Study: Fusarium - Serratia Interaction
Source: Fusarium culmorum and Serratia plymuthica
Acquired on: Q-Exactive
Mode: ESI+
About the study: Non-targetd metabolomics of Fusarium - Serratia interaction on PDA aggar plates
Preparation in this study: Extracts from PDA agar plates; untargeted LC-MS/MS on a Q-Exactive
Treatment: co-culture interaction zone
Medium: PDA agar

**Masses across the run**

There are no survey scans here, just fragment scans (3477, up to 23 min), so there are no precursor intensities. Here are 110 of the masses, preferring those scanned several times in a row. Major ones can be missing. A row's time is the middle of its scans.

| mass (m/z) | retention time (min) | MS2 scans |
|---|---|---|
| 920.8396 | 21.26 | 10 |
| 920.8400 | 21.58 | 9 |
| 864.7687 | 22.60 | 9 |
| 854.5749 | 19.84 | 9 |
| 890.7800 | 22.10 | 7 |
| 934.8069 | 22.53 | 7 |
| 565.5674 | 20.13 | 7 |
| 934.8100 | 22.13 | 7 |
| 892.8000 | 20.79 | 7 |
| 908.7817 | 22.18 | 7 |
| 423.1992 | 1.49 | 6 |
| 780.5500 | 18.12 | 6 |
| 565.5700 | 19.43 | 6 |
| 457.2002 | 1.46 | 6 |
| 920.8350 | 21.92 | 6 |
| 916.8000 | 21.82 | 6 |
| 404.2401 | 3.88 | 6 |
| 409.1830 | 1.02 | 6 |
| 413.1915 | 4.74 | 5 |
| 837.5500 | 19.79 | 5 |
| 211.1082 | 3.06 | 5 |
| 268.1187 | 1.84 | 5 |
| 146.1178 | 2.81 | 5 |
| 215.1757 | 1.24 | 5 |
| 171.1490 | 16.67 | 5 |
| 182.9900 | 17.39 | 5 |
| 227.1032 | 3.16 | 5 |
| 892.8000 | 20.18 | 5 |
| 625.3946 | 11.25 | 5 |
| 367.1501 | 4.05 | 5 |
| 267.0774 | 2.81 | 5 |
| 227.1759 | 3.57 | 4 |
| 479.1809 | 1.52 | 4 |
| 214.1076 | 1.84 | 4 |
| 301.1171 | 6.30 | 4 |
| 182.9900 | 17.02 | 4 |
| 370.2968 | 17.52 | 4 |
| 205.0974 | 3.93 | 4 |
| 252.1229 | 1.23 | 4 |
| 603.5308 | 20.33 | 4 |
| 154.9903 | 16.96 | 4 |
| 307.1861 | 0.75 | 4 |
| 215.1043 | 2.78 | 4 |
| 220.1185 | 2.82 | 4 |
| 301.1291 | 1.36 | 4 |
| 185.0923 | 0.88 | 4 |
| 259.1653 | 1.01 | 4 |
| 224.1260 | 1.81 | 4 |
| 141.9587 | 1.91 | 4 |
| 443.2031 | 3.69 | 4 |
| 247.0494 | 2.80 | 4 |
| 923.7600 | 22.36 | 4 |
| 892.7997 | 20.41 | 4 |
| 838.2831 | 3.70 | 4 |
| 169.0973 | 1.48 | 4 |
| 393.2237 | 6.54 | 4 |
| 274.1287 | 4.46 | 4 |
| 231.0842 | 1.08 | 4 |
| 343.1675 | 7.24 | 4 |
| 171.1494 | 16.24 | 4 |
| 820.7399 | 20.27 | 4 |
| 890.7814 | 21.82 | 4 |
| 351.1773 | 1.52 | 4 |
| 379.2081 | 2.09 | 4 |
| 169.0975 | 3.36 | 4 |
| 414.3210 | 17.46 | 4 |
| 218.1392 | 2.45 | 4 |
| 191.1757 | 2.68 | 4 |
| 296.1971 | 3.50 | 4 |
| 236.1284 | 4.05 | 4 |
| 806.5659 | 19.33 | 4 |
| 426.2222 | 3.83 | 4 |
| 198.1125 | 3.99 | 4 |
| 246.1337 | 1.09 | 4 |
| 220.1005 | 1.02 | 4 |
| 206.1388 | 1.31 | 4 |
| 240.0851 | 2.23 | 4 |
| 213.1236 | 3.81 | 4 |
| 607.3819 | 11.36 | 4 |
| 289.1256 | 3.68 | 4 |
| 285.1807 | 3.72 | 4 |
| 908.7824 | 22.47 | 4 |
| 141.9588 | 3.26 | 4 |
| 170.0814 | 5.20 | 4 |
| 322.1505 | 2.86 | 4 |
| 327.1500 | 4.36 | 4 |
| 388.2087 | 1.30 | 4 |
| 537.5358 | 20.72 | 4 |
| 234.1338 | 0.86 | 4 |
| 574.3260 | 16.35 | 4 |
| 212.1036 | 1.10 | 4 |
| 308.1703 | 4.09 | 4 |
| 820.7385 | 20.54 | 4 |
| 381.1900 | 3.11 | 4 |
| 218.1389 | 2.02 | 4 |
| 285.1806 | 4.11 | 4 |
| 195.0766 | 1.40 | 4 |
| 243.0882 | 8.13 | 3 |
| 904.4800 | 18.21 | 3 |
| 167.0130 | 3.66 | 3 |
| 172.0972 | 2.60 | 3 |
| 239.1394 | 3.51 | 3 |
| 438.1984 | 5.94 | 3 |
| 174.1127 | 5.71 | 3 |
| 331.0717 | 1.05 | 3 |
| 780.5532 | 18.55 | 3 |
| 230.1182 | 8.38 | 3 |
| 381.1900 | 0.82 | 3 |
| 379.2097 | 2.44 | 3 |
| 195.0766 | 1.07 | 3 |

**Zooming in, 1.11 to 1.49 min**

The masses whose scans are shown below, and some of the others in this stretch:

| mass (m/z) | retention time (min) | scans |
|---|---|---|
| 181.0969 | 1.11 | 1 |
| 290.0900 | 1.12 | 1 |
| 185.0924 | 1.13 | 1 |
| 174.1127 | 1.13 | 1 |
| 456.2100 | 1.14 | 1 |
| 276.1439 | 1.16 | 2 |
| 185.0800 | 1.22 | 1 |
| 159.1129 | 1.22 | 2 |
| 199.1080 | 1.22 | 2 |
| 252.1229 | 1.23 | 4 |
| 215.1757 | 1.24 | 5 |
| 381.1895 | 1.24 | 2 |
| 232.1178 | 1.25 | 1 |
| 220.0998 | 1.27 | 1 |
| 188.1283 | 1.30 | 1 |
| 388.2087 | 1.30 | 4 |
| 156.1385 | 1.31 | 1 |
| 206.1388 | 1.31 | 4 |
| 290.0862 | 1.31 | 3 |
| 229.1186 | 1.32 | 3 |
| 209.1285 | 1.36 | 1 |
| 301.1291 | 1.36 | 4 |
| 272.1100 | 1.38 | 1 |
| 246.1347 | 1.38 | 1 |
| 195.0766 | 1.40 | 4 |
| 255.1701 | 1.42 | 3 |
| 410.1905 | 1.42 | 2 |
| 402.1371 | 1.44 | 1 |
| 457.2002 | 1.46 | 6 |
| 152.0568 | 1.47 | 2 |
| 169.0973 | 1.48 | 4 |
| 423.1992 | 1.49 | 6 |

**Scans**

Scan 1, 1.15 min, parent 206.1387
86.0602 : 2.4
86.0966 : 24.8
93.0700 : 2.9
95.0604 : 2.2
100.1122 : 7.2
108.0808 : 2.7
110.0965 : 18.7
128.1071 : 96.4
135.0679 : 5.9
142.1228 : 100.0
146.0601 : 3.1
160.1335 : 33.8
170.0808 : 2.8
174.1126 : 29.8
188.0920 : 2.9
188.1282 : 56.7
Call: Likely formula C9H19NO4 ([M+H]+, ion C9H20NO4+). Likely class: Carboxylic acids and derivatives.
Chance of each structure for C9H19NO4 [M+H]+:
- CC(C)CC(NC(C)C(O)O)C(=O)O (24%)
- something else (76%)
Assigned peaks:
- m/z 188.1282 C9H18NO3+ (loss of H2O)
- m/z 174.1126 C8H16NO3+ (loss of CH4O)
- m/z 160.1335 C8H18NO2+ (loss of CH2O2)
- m/z 142.1228 C8H16NO+ (loss of CH2O2 + H2O)
- m/z 128.1071 C7H14NO+ (loss of C2H6O3)
- m/z 110.0965 C7H12N+
- m/z 100.1122 C6H14N+ (loss of C3H6O4)
- m/z 86.0966 C5H12N+ (loss of C4H8O4)

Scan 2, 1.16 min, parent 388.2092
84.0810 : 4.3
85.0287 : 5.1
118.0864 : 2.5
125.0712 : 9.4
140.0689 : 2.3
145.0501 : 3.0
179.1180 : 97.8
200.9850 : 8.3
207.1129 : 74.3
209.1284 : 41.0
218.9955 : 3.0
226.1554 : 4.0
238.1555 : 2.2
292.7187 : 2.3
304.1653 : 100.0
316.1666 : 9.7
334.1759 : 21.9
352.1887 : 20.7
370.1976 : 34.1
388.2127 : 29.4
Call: Likely formula C17H29N3O7 ([M+H]+, ion C17H30N3O7+).
Chance of each structure for C17H29N3O7 [M+H]+:
- O=C(CNCCCCC1NC(=O)C2CCCN2C1=O)C(O)C(O)C(O)CO (in silico) (20%)
- something else (80%)
Assigned peaks:
- m/z 388.2127 C17H30N3O7+ precursor
- m/z 370.1976 C17H28N3O6+ (loss of H2O)
- m/z 352.1887 C17H26N3O5+ (loss of 2 H2O)
- m/z 334.1759 C17H24N3O4+ (loss of 3 H2O)
- m/z 316.1666 C17H22N3O3+
- m/z 304.1653 C16H22N3O3+
- m/z 209.1284 C11H17N2O2+ (loss of C6H13NO5)
- m/z 207.1129 C11H15N2O2+ (loss of C6H15NO5)
- m/z 179.1180 C10H15N2O+
- m/z 125.0712 C6H9N2O+
- m/z 85.0287 C4H5O2+
- m/z 84.0810 C5H10N+

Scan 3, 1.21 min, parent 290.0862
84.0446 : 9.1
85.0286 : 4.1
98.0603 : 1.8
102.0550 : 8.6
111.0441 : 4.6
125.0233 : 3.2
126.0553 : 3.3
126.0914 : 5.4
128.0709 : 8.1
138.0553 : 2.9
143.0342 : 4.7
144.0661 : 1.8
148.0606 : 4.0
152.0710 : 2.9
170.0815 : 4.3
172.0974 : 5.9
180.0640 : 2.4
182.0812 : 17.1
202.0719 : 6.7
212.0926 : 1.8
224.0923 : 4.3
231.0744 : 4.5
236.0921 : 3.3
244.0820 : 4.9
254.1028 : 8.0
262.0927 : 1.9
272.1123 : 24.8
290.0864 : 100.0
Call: Ion formula probably C11H16NO8+. A better scan would help confirm this.
Assigned peaks:
- m/z 290.0864 C11H16NO8+ precursor
- m/z 262.0927 C10H16NO7+ (loss of CO)
- m/z 244.0820 C10H14NO6+ (loss of CH2O2)
- m/z 231.0744 C9H13NO6+•
- m/z 212.0926 C10H14NO4+ (loss of CH2O4)
- m/z 202.0719 C8H12NO5+ (loss of C3H4O3)
- m/z 182.0812 C9H12NO3+ (loss of C2H4O5)
- m/z 172.0974 C8H14NO3+ (loss of C3H2O5)
- m/z 170.0815 C8H12NO3+ (loss of C3H4O5)
- m/z 152.0710 C8H10NO2+ (loss of C3H6O6)
- m/z 148.0606 C5H10NO4+ (loss of C6H6O4)
- m/z 144.0661 C6H10NO3+ (loss of C5H6O5)
- m/z 143.0342 C6H7O4+ (loss of C5H9NO4)
- m/z 138.0553 C7H8NO2+ (loss of C4H8O6)
- m/z 128.0709 C6H10NO2+ (loss of C5H6O6)
- m/z 126.0914 C7H12NO+ (loss of C4H4O7)
- m/z 126.0553 C6H8NO2+ (loss of C5H8O6)
- m/z 125.0233 C6H5O3+ (loss of C5H11NO5)
- m/z 111.0441 C6H7O2+ (loss of C5H9NO6)
- m/z 102.0550 C4H8NO2+ (loss of C7H8O6)
- m/z 98.0603 C5H8NO+ (loss of C6H8O7)
- m/z 85.0286 C4H5O2+
- m/z 84.0446 C4H6NO+

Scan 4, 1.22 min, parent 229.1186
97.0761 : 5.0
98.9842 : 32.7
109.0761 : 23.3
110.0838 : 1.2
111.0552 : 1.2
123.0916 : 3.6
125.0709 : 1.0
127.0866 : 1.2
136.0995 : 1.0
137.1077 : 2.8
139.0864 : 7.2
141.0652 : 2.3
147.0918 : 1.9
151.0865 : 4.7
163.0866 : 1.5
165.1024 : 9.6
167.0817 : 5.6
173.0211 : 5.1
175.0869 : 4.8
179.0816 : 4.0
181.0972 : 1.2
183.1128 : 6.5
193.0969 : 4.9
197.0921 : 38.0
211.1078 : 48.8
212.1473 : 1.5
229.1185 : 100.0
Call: Likely formula C10H16N2O4 ([M+H]+, ion C10H17N2O4+).
Assigned peaks:
- m/z 229.1185 C10H17N2O4+ precursor
- m/z 211.1078 C10H15N2O3+ (loss of H2O)
- m/z 197.0921 C9H13N2O3+ (loss of CH4O)
- m/z 193.0969 C10H13N2O2+ (loss of 2 H2O)
- m/z 183.1128 C9H15N2O2+ (loss of CH2O2)
- m/z 179.0816 C9H11N2O2+
- m/z 175.0869 C10H11N2O+ (loss of 3 H2O)
- m/z 167.0817 C8H11N2O2+ (loss of C2H6O2)
- m/z 165.1024 C9H13N2O+ (loss of CH2O2 + H2O)
- m/z 151.0865 C8H11N2O+ (loss of C2H6O3)
- m/z 141.0652 C6H9N2O2+ (loss of C4H8O2)
- m/z 139.0864 C7H11N2O+ (loss of C3H6O3)
- m/z 137.1077 C8H13N2+ (loss of C2H4O4)
- m/z 123.0916 C7H11N2+ (loss of C3H6O4)
- m/z 109.0761 C6H9N2+ (loss of C4H8O4)
- m/z 97.0761 C5H9N2+ (loss of C5H8O4)

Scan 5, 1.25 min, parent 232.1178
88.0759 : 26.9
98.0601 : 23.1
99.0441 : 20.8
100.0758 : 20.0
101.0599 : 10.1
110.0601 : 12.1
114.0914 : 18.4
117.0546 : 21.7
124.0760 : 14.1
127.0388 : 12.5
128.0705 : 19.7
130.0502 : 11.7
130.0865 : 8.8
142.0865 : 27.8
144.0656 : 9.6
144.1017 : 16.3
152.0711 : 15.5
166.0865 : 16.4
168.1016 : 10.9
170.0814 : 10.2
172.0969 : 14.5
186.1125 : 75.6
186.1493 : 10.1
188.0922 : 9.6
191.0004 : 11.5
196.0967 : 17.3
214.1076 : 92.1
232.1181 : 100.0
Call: Composition C10H18NO5+; not identified further.
Assigned peaks:
- m/z 232.1181 C10H18NO5+ precursor
- m/z 214.1076 C10H16NO4+ (loss of H2O)
- m/z 196.0967 C10H14NO3+ (loss of 2 H2O)
- m/z 188.0922 C8H14NO4+ (loss of C2H4O)
- m/z 186.1125 C9H16NO3+ (loss of CH2O2)
- m/z 172.0969 C8H14NO3+ (loss of C2H4O2)
- m/z 170.0814 C8H12NO3+ (loss of C2H6O2)
- m/z 168.1016 C9H14NO2+ (loss of CH2O2 + H2O)
- m/z 166.0865 C9H12NO2+
- m/z 152.0711 C8H10NO2+
- m/z 144.1017 C7H14NO2+ (loss of C3H4O3)
- m/z 144.0656 C6H10NO3+ (loss of C4H8O2)
- m/z 142.0865 C7H12NO2+ (loss of C3H6O3)
- m/z 130.0865 C6H12NO2+ (loss of C4H6O3)
- m/z 130.0502 C5H8NO3+ (loss of C5H10O2)
- m/z 128.0705 C6H10NO2+ (loss of C4H8O3)
- m/z 127.0388 C6H7O3+ (loss of C4H11NO2)
- m/z 124.0760 C7H10NO+ (loss of C3H8O4)
- m/z 117.0546 C5H9O3+ (loss of C5H9NO2)
- m/z 114.0914 C6H12NO+ (loss of C4H6O4)
- m/z 110.0601 C6H8NO+ (loss of C4H10O4)
- m/z 101.0599 C5H9O2+ (loss of C5H9NO3)
- m/z 100.0758 C5H10NO+ (loss of C5H8O4)
- m/z 99.0441 C5H7O2+ (loss of C5H11NO3)
- m/z 98.0601 C5H8NO+ (loss of C5H10O4)
- m/z 88.0759 C4H10NO+ (loss of C6H8O4)

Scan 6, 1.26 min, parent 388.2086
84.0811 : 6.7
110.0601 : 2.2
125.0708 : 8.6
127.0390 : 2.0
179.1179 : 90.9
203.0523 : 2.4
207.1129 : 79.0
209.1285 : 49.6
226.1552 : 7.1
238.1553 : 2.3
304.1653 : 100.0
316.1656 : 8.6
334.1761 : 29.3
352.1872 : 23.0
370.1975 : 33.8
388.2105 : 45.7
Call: Likely formula C17H29N3O7 ([M+H]+, ion C17H30N3O7+). Likely class: Carboxylic acids and derivatives.
Chance of each structure for C17H29N3O7 [M+H]+:
- O=C(CNCCCCC1NC(=O)C2CCCN2C1=O)C(O)C(O)C(O)CO (in silico) (20%)
- something else (80%)
Assigned peaks:
- m/z 388.2105 C17H30N3O7+ precursor
- m/z 370.1975 C17H28N3O6+ (loss of H2O)
- m/z 352.1872 C17H26N3O5+ (loss of 2 H2O)
- m/z 334.1761 C17H24N3O4+ (loss of 3 H2O)
- m/z 316.1656 C17H22N3O3+
- m/z 304.1653 C16H22N3O3+
- m/z 226.1552 C11H20N3O2+ (loss of C6H10O5)
- m/z 209.1285 C11H17N2O2+ (loss of C6H13NO5)
- m/z 207.1129 C11H15N2O2+ (loss of C6H15NO5)
- m/z 179.1179 C10H15N2O+
- m/z 125.0708 C6H9N2O+
- m/z 84.0811 C5H10N+

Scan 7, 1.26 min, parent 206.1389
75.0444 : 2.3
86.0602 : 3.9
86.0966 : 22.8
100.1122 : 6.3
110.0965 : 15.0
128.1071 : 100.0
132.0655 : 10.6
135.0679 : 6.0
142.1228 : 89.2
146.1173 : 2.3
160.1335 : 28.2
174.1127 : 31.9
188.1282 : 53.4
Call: Likely formula C9H19NO4 ([M+H]+, ion C9H20NO4+).
Chance of each structure for C9H19NO4 [M+H]+:
- CC(C)CC(NC(C)C(O)O)C(=O)O (24%)
- something else (76%)
Assigned peaks:
- m/z 188.1282 C9H18NO3+ (loss of H2O)
- m/z 174.1127 C8H16NO3+ (loss of CH4O)
- m/z 160.1335 C8H18NO2+ (loss of CH2O2)
- m/z 142.1228 C8H16NO+ (loss of CH2O2 + H2O)
- m/z 132.0655 C5H10NO3+ (loss of C4H10O)
- m/z 128.1071 C7H14NO+ (loss of C2H6O3)
- m/z 110.0965 C7H12N+
- m/z 100.1122 C6H14N+ (loss of C3H6O4)
- m/z 86.0966 C5H12N+ (loss of C4H8O4)

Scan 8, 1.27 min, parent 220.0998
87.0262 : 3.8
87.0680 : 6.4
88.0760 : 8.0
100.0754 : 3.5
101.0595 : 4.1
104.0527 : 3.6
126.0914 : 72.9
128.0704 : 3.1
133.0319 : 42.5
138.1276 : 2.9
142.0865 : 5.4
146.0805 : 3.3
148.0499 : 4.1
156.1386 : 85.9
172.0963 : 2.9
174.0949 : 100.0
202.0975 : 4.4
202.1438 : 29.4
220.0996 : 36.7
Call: Likely formula C9H17NO3S ([M+H]+, ion C9H18NO3S+). Likely class: Carboxylic acids and derivatives.
Chance of each structure for C9H17NO3S [M+H]+:
- CSCCC(NC(C)C(C)=O)C(=O)O (in silico) (17%)
- 4-methylsulfanyl-2-(2-oxobutylamino)butanoic acid, CCC(=O)CNC(CCSC)C(=O)O (5%)
- something else (78%)
Assigned peaks:
- m/z 220.0996 C9H18NO3S+ precursor
- m/z 174.0949 C8H16NOS+ (loss of CH2O2)
- m/z 156.1386 C9H18NO+ (loss of O2S)
- m/z 142.0865 C7H12NO2+ (loss of C2H6OS)
- m/z 133.0319 C5H9O2S+ (loss of C4H9NO)
- m/z 126.0914 C7H12NO+ (loss of C2H6O2S)
- m/z 101.0595 C5H9O2+ (loss of C4H9NOS)
- m/z 88.0760 C4H10NO+ (loss of C5H8O2S)

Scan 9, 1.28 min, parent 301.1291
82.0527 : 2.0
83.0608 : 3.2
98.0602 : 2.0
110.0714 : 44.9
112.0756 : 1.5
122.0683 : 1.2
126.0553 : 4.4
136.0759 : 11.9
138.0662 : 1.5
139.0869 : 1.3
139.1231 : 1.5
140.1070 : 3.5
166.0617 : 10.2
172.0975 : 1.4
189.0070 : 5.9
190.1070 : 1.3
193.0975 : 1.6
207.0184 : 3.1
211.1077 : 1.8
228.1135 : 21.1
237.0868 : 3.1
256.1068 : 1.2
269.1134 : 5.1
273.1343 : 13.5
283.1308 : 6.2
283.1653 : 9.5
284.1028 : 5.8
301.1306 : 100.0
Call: Composition C15H17N4O3+; not identified further. Likely class: Carboxylic acids and derivatives.
Chance of each structure:
- YH dipeptide, NC(Cc1ccc(O)cc1)C(=O)NC(Cc1cnc[nH]1)C(=O)O as [M+H-H2O]+ (24%)
- histidyltyrosine, NC(Cc1cnc[nH]1)C(=O)NC(Cc1ccc(O)cc1)C(=O)O as [M+H-H2O]+ (5%)
- O=C1NC(Cc2cnc[nH]2)C(=O)NC1Cc1ccc(O)cc1 as [M+H]+ (in silico) (3%)
- something else (68%)
Assigned peaks:
- m/z 301.1306 C15H17N4O3+ precursor
- m/z 284.1028 C15H14N3O3+ (loss of NH3)
- m/z 273.1343 C14H17N4O2+ (loss of CO)
- m/z 228.1135 C13H14N3O+ (loss of C2H3NO2)
- m/z 166.0617 C7H8N3O2+ (loss of C8H9NO)
- m/z 136.0759 C8H10NO+ (loss of C7H7N3O2)
- m/z 126.0553 C6H8NO2+ (loss of C9H9N3O)
- m/z 110.0714 C5H8N3+ (loss of C10H9NO3)
- m/z 98.0602 C5H8NO+
- m/z 83.0608 C4H7N2+

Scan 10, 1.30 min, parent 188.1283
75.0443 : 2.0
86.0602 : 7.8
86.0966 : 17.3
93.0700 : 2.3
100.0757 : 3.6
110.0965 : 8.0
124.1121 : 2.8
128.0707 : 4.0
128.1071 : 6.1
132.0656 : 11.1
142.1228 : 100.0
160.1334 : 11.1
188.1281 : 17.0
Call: Comes out with scan 1, and together they fit one molecule, C9H19NO4, as [M+H]+ there and [M+H-H2O]+ here. That would make the ion C9H18NO3+.
Assigned peaks:
- m/z 188.1281 C9H18NO3+ precursor
- m/z 160.1334 C8H18NO2+ (loss of CO)
- m/z 142.1228 C8H16NO+ (loss of CH2O2)
- m/z 132.0656 C5H10NO3+ (loss of C4H8)
- m/z 128.1071 C7H14NO+ (loss of C2H4O2)
- m/z 128.0707 C6H10NO2+ (loss of C3H8O)
- m/z 110.0965 C7H12N+ (loss of C2H6O3)
- m/z 86.0966 C5H12N+ (loss of C4H6O3)
- m/z 86.0602 C4H8NO+ (loss of C5H10O2)

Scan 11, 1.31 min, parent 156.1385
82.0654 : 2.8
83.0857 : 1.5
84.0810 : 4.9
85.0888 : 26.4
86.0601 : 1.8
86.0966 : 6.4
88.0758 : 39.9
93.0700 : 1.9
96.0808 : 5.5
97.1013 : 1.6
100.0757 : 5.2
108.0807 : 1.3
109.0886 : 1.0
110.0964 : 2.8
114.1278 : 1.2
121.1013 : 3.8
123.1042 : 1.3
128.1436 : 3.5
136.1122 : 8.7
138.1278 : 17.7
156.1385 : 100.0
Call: Composition C9H18NO+; not identified further.
Assigned peaks:
- m/z 156.1385 C9H18NO+ precursor
- m/z 138.1278 C9H16N+ (loss of H2O)
- m/z 128.1436 C8H18N+ (loss of CO)
- m/z 121.1013 C9H13+ (loss of H2O + NH3)
- m/z 110.0964 C7H12N+ (loss of C2H6O)
- m/z 100.0757 C5H10NO+ (loss of C4H8)
- m/z 97.1013 C7H13+ (loss of C2H5NO)
- m/z 96.0808 C6H10N+ (loss of C3H8O)
- m/z 93.0700 C7H9+
- m/z 88.0758 C4H10NO+ (loss of C5H8)
- m/z 86.0966 C5H12N+ (loss of C4H6O)
- m/z 86.0601 C4H8NO+ (loss of C5H10)
- m/z 84.0810 C5H10N+ (loss of C4H8O)
- m/z 82.0654 C5H8N+ (loss of C4H10O)

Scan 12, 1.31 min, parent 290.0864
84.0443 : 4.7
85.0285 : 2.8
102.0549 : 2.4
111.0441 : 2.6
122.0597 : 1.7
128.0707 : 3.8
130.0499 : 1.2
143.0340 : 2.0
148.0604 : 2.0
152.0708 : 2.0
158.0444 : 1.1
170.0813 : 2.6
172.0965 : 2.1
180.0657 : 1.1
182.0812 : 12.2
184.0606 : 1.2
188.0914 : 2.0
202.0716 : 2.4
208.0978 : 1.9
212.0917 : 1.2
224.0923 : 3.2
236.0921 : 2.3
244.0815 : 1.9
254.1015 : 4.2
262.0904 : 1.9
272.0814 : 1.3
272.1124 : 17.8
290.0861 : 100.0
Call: Ion formula probably C11H16NO8+. A better scan would help confirm this.
Assigned peaks:
- m/z 290.0861 C11H16NO8+ precursor
- m/z 244.0815 C10H14NO6+ (loss of CH2O2)
- m/z 212.0917 C10H14NO4+ (loss of CH2O4)
- m/z 202.0716 C8H12NO5+ (loss of C3H4O3)
- m/z 188.0914 C8H14NO4+ (loss of C3H2O4)
- m/z 184.0606 C8H10NO4+ (loss of C3H6O4)
- m/z 182.0812 C9H12NO3+ (loss of C2H4O5)
- m/z 180.0657 C9H10NO3+ (loss of C2H6O5)
- m/z 172.0965 C8H14NO3+ (loss of C3H2O5)
- m/z 170.0813 C8H12NO3+ (loss of C3H4O5)
- m/z 158.0444 C6H8NO4+ (loss of C5H8O4)
- m/z 152.0708 C8H10NO2+ (loss of C3H6O6)
- m/z 148.0604 C5H10NO4+ (loss of C6H6O4)
- m/z 143.0340 C6H7O4+ (loss of C5H9NO4)
- m/z 130.0499 C5H8NO3+ (loss of C6H8O5)
- m/z 128.0707 C6H10NO2+ (loss of C5H6O6)
- m/z 122.0597 C7H8NO+ (loss of C4H8O7)
- m/z 111.0441 C6H7O2+ (loss of C5H9NO6)
- m/z 102.0549 C4H8NO2+ (loss of C7H8O6)
- m/z 85.0285 C4H5O2+
- m/z 84.0443 C4H6NO+

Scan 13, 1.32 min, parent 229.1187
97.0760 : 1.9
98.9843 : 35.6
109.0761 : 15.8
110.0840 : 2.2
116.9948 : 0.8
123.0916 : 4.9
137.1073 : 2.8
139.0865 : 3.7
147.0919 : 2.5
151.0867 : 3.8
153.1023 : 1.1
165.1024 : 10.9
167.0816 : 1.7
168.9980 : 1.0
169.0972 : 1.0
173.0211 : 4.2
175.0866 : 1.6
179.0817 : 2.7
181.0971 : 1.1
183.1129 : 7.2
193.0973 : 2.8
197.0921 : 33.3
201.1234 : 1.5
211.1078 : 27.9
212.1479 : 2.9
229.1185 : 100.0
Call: Likely formula C10H16N2O4 ([M+H]+, ion C10H17N2O4+).
Assigned peaks:
- m/z 229.1185 C10H17N2O4+ precursor
- m/z 211.1078 C10H15N2O3+ (loss of H2O)
- m/z 201.1234 C9H17N2O3+ (loss of CO)
- m/z 197.0921 C9H13N2O3+ (loss of CH4O)
- m/z 193.0973 C10H13N2O2+ (loss of 2 H2O)
- m/z 183.1129 C9H15N2O2+ (loss of CH2O2)
- m/z 179.0817 C9H11N2O2+
- m/z 175.0866 C10H11N2O+ (loss of 3 H2O)
- m/z 167.0816 C8H11N2O2+ (loss of C2H6O2)
- m/z 165.1024 C9H13N2O+ (loss of CH2O2 + H2O)
- m/z 151.0867 C8H11N2O+ (loss of C2H6O3)
- m/z 147.0919 C9H11N2+
- m/z 139.0865 C7H11N2O+ (loss of C3H6O3)
- m/z 137.1073 C8H13N2+ (loss of C2H4O4)
- m/z 123.0916 C7H11N2+ (loss of C3H6O4)
- m/z 109.0761 C6H9N2+ (loss of C4H8O4)
- m/z 97.0760 C5H9N2+ (loss of C5H8O4)

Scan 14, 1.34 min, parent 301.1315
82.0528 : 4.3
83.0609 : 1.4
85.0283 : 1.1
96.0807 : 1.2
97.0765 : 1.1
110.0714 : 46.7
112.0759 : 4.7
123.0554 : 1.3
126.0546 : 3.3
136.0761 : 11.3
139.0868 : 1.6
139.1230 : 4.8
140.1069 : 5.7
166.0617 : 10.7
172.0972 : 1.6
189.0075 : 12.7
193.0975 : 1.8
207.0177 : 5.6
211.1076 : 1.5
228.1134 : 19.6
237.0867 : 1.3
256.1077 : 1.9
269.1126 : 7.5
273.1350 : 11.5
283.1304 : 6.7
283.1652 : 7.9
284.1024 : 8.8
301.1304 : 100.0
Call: Composition C15H17N4O3+; not identified further. Likely class: Carboxylic acids and derivatives.
Chance of each structure:
- YH dipeptide, NC(Cc1ccc(O)cc1)C(=O)NC(Cc1cnc[nH]1)C(=O)O as [M+H-H2O]+ (24%)
- histidyltyrosine, NC(Cc1cnc[nH]1)C(=O)NC(Cc1ccc(O)cc1)C(=O)O as [M+H-H2O]+ (5%)
- O=C1NC(Cc2cnc[nH]2)C(=O)NC1Cc1ccc(O)cc1 as [M+H]+ (in silico) (3%)
- something else (68%)
Assigned peaks:
- m/z 301.1304 C15H17N4O3+ precursor
- m/z 284.1024 C15H14N3O3+ (loss of NH3)
- m/z 273.1350 C14H17N4O2+ (loss of CO)
- m/z 256.1077 C14H14N3O2+ (loss of CH3NO)
- m/z 228.1134 C13H14N3O+ (loss of C2H3NO2)
- m/z 166.0617 C7H8N3O2+ (loss of C8H9NO)
- m/z 136.0761 C8H10NO+ (loss of C7H7N3O2)
- m/z 126.0546 C6H8NO2+ (loss of C9H9N3O)
- m/z 110.0714 C5H8N3+ (loss of C10H9NO3)

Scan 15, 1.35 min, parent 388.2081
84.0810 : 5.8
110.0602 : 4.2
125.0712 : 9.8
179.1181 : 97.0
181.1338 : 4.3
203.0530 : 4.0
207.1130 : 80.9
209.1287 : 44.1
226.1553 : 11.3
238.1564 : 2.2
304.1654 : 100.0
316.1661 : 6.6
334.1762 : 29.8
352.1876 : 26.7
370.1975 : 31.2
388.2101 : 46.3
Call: Likely formula C17H29N3O7 ([M+H]+, ion C17H30N3O7+). Likely class: Carboxylic acids and derivatives.
Chance of each structure for C17H29N3O7 [M+H]+:
- O=C(CNCCCCC1NC(=O)C2CCCN2C1=O)C(O)C(O)C(O)CO (in silico) (20%)
- something else (80%)
Assigned peaks:
- m/z 388.2101 C17H30N3O7+ precursor
- m/z 370.1975 C17H28N3O6+ (loss of H2O)
- m/z 352.1876 C17H26N3O5+ (loss of 2 H2O)
- m/z 334.1762 C17H24N3O4+ (loss of 3 H2O)
- m/z 316.1661 C17H22N3O3+
- m/z 304.1654 C16H22N3O3+
- m/z 226.1553 C11H20N3O2+ (loss of C6H10O5)
- m/z 209.1287 C11H17N2O2+ (loss of C6H13NO5)
- m/z 207.1130 C11H15N2O2+ (loss of C6H15NO5)
- m/z 181.1338 C10H17N2O+
- m/z 179.1181 C10H15N2O+
- m/z 125.0712 C6H9N2O+
- m/z 110.0602 C6H8NO+
- m/z 84.0810 C5H10N+

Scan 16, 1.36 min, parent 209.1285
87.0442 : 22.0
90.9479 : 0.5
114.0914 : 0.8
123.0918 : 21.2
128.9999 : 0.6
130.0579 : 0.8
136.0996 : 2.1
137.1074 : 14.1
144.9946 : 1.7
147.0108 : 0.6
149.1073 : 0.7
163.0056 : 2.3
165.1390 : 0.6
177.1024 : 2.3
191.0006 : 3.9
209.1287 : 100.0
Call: Composition C11H17N2O2+; not identified further.
Chance of each structure for C11H17N2O2 [M]+:
- CC(=O)OCC[n+]1ccc(N(C)C)cc1 (in silico) (13%)
- CN(C)c1cc[n+](CCCC(=O)O)cc1 (in silico) (3%)
- something else (84%)
Assigned peaks:
- m/z 209.1287 C11H17N2O2+ precursor
- m/z 177.1024 C10H13N2O+ (loss of CH4O)
- m/z 137.1074 C8H13N2+ (loss of C3H4O2)
- m/z 123.0918 C7H11N2+ (loss of C4H6O2)
- m/z 87.0442 C4H7O2+ (loss of C7H10N2)

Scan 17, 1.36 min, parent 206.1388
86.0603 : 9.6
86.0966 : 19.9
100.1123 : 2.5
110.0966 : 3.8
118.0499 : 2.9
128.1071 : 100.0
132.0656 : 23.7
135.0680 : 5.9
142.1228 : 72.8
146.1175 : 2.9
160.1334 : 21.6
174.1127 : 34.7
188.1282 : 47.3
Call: Likely formula C9H19NO4 ([M+H]+, ion C9H20NO4+). Likely class: Carboxylic acids and derivatives.
Chance of each structure for C9H19NO4 [M+H]+:
- CC(C)CC(NC(C)C(O)O)C(=O)O (24%)
- something else (76%)
Assigned peaks:
- m/z 188.1282 C9H18NO3+ (loss of H2O)
- m/z 174.1127 C8H16NO3+ (loss of CH4O)
- m/z 160.1334 C8H18NO2+ (loss of CH2O2)
- m/z 142.1228 C8H16NO+ (loss of CH2O2 + H2O)
- m/z 132.0656 C5H10NO3+ (loss of C4H10O)
- m/z 128.1071 C7H14NO+ (loss of C2H6O3)
- m/z 86.0966 C5H12N+ (loss of C4H8O4)
- m/z 86.0603 C4H8NO+ (loss of C5H12O3)

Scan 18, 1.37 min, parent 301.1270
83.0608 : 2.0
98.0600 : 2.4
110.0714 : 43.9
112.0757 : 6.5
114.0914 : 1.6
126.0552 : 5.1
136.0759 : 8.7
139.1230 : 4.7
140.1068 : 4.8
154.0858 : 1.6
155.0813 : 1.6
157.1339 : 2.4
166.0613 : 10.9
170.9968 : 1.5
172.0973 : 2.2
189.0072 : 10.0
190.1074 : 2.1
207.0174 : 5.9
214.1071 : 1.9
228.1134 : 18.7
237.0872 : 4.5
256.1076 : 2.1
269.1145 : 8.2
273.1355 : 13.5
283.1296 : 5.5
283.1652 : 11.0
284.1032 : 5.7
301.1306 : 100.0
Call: Fragments with one fitting formula: 172.0973 C8H14NO3+, 139.1230 C8H15N2+, 136.0759 C8H10NO+, 126.0552 C6H8NO2+.

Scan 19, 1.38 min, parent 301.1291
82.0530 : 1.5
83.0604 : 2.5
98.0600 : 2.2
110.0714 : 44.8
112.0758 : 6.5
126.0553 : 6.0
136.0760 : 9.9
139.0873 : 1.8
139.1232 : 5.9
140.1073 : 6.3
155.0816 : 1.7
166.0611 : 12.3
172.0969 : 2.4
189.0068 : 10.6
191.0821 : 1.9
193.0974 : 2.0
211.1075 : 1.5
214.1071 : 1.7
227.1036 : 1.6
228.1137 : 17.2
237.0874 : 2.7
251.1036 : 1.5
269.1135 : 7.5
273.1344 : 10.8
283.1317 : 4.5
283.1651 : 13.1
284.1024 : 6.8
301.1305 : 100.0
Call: Composition C15H17N4O3+; not identified further. Likely class: Carboxylic acids and derivatives.
Chance of each structure:
- YH dipeptide, NC(Cc1ccc(O)cc1)C(=O)NC(Cc1cnc[nH]1)C(=O)O as [M+H-H2O]+ (24%)
- histidyltyrosine, NC(Cc1cnc[nH]1)C(=O)NC(Cc1ccc(O)cc1)C(=O)O as [M+H-H2O]+ (5%)
- O=C1NC(Cc2cnc[nH]2)C(=O)NC1Cc1ccc(O)cc1 as [M+H]+ (in silico) (3%)
- something else (68%)
Assigned peaks:
- m/z 301.1305 C15H17N4O3+ precursor
- m/z 284.1024 C15H14N3O3+ (loss of NH3)
- m/z 273.1344 C14H17N4O2+ (loss of CO)
- m/z 228.1137 C13H14N3O+ (loss of C2H3NO2)
- m/z 193.0974 C10H13N2O2+ (loss of C5H4N2O)
- m/z 191.0821 C10H11N2O2+ (loss of C5H6N2O)
- m/z 166.0611 C7H8N3O2+ (loss of C8H9NO)
- m/z 136.0760 C8H10NO+ (loss of C7H7N3O2)
- m/z 126.0553 C6H8NO2+ (loss of C9H9N3O)
- m/z 110.0714 C5H8N3+ (loss of C10H9NO3)
- m/z 98.0600 C5H8NO+
- m/z 83.0604 C4H7N2+

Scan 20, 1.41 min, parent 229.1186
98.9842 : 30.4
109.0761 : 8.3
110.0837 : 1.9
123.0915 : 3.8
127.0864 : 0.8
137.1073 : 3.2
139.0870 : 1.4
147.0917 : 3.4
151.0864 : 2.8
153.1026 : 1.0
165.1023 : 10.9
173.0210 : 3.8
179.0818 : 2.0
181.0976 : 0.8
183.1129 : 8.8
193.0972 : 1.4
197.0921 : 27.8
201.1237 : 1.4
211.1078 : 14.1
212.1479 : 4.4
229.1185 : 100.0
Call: Likely formula C10H16N2O4 ([M+H]+, ion C10H17N2O4+).
Assigned peaks:
- m/z 229.1185 C10H17N2O4+ precursor
- m/z 211.1078 C10H15N2O3+ (loss of H2O)
- m/z 201.1237 C9H17N2O3+ (loss of CO)
- m/z 197.0921 C9H13N2O3+ (loss of CH4O)
- m/z 193.0972 C10H13N2O2+ (loss of 2 H2O)
- m/z 183.1129 C9H15N2O2+ (loss of CH2O2)
- m/z 179.0818 C9H11N2O2+
- m/z 165.1023 C9H13N2O+ (loss of CH2O2 + H2O)
- m/z 151.0864 C8H11N2O+ (loss of C2H6O3)
- m/z 147.0917 C9H11N2+
- m/z 139.0870 C7H11N2O+ (loss of C3H6O3)
- m/z 137.1073 C8H13N2+ (loss of C2H4O4)
- m/z 123.0915 C7H11N2+ (loss of C3H6O4)
- m/z 109.0761 C6H9N2+ (loss of C4H8O4)

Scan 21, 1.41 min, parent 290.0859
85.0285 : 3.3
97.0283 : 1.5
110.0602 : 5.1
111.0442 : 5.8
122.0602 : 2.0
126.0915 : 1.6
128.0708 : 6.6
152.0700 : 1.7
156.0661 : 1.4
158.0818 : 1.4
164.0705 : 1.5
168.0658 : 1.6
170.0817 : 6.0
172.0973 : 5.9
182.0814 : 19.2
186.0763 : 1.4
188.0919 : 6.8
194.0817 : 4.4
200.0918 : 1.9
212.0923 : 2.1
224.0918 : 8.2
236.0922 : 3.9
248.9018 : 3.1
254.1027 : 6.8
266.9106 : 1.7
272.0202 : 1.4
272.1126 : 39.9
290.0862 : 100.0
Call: Ion formula probably C11H16NO8+. A better scan would help confirm this.
Assigned peaks:
- m/z 290.0862 C11H16NO8+ precursor
- m/z 212.0923 C10H14NO4+ (loss of CH2O4)
- m/z 200.0918 C9H14NO4+ (loss of C2H2O4)
- m/z 194.0817 C10H12NO3+ (loss of CH4O5)
- m/z 188.0919 C8H14NO4+ (loss of C3H2O4)
- m/z 182.0814 C9H12NO3+ (loss of C2H4O5)
- m/z 172.0973 C8H14NO3+ (loss of C3H2O5)
- m/z 170.0817 C8H12NO3+ (loss of C3H4O5)
- m/z 152.0700 C8H10NO2+ (loss of C3H6O6)
- m/z 128.0708 C6H10NO2+ (loss of C5H6O6)
- m/z 126.0915 C7H12NO+ (loss of C4H4O7)
- m/z 122.0602 C7H8NO+ (loss of C4H8O7)
- m/z 111.0442 C6H7O2+ (loss of C5H9NO6)
- m/z 110.0602 C6H8NO+ (loss of C5H8O7)
- m/z 85.0285 C4H5O2+

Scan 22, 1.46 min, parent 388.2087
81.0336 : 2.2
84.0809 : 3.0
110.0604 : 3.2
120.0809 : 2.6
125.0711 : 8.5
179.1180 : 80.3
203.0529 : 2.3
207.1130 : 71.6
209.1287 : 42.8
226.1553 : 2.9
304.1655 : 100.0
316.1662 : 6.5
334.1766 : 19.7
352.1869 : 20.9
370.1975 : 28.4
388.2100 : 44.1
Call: Likely formula C17H29N3O7 ([M+H]+, ion C17H30N3O7+). Likely class: Carboxylic acids and derivatives.
Chance of each structure for C17H29N3O7 [M+H]+:
- O=C(CNCCCCC1NC(=O)C2CCCN2C1=O)C(O)C(O)C(O)CO (in silico) (20%)
- something else (80%)
Assigned peaks:
- m/z 388.2100 C17H30N3O7+ precursor
- m/z 370.1975 C17H28N3O6+ (loss of H2O)
- m/z 352.1869 C17H26N3O5+ (loss of 2 H2O)
- m/z 334.1766 C17H24N3O4+ (loss of 3 H2O)
- m/z 316.1662 C17H22N3O3+
- m/z 304.1655 C16H22N3O3+
- m/z 209.1287 C11H17N2O2+ (loss of C6H13NO5)
- m/z 207.1130 C11H15N2O2+ (loss of C6H15NO5)
- m/z 179.1180 C10H15N2O+
- m/z 125.0711 C6H9N2O+

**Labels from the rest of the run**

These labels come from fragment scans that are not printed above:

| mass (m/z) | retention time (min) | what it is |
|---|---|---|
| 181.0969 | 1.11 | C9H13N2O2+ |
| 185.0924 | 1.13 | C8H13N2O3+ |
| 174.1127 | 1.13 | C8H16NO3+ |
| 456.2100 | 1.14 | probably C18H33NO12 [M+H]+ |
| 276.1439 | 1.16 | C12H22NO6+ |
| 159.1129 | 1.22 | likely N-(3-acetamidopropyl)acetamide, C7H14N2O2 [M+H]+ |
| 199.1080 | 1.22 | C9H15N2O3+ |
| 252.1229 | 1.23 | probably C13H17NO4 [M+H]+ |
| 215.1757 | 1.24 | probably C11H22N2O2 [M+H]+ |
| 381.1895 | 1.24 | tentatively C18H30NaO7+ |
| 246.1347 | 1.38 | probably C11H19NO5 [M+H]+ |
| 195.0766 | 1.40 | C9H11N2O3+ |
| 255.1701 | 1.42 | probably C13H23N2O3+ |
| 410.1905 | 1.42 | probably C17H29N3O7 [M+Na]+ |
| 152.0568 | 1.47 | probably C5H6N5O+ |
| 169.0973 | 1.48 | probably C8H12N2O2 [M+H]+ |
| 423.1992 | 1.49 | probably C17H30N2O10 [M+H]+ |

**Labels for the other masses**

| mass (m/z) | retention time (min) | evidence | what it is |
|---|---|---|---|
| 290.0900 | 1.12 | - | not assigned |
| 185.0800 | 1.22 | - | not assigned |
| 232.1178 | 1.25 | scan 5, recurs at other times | C10H18NO5+ (perhaps background, or a peak's tail) |
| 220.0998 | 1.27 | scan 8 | probably C9H17NO3S [M+H]+ |
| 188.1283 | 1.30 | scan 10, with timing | probably [M+H-H2O]+ of the molecule that gives 206.1388 (C9H19NO4) |
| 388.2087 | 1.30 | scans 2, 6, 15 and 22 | probably C17H29N3O7 [M+H]+ |
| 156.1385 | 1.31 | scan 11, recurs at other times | C9H18NO+ (perhaps background, or a peak's tail) |
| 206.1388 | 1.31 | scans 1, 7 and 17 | probably C9H19NO4 [M+H]+ |
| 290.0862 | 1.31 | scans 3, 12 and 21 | tentatively C11H16NO8+ |
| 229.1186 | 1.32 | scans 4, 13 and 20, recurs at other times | probably C10H16N2O4 [M+H]+ (perhaps background, or a peak's tail) |
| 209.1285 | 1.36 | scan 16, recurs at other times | C11H17N2O2+ (perhaps background, or a peak's tail) |
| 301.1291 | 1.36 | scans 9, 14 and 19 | C15H17N4O3+ |
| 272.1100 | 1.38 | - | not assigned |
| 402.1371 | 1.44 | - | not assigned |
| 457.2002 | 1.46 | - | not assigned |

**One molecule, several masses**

- At 1.31 min, 2 masses probably come from one molecule, C9H19NO4: 206.1388 [M+H]+ and 188.1283 [M+H-H2O]+.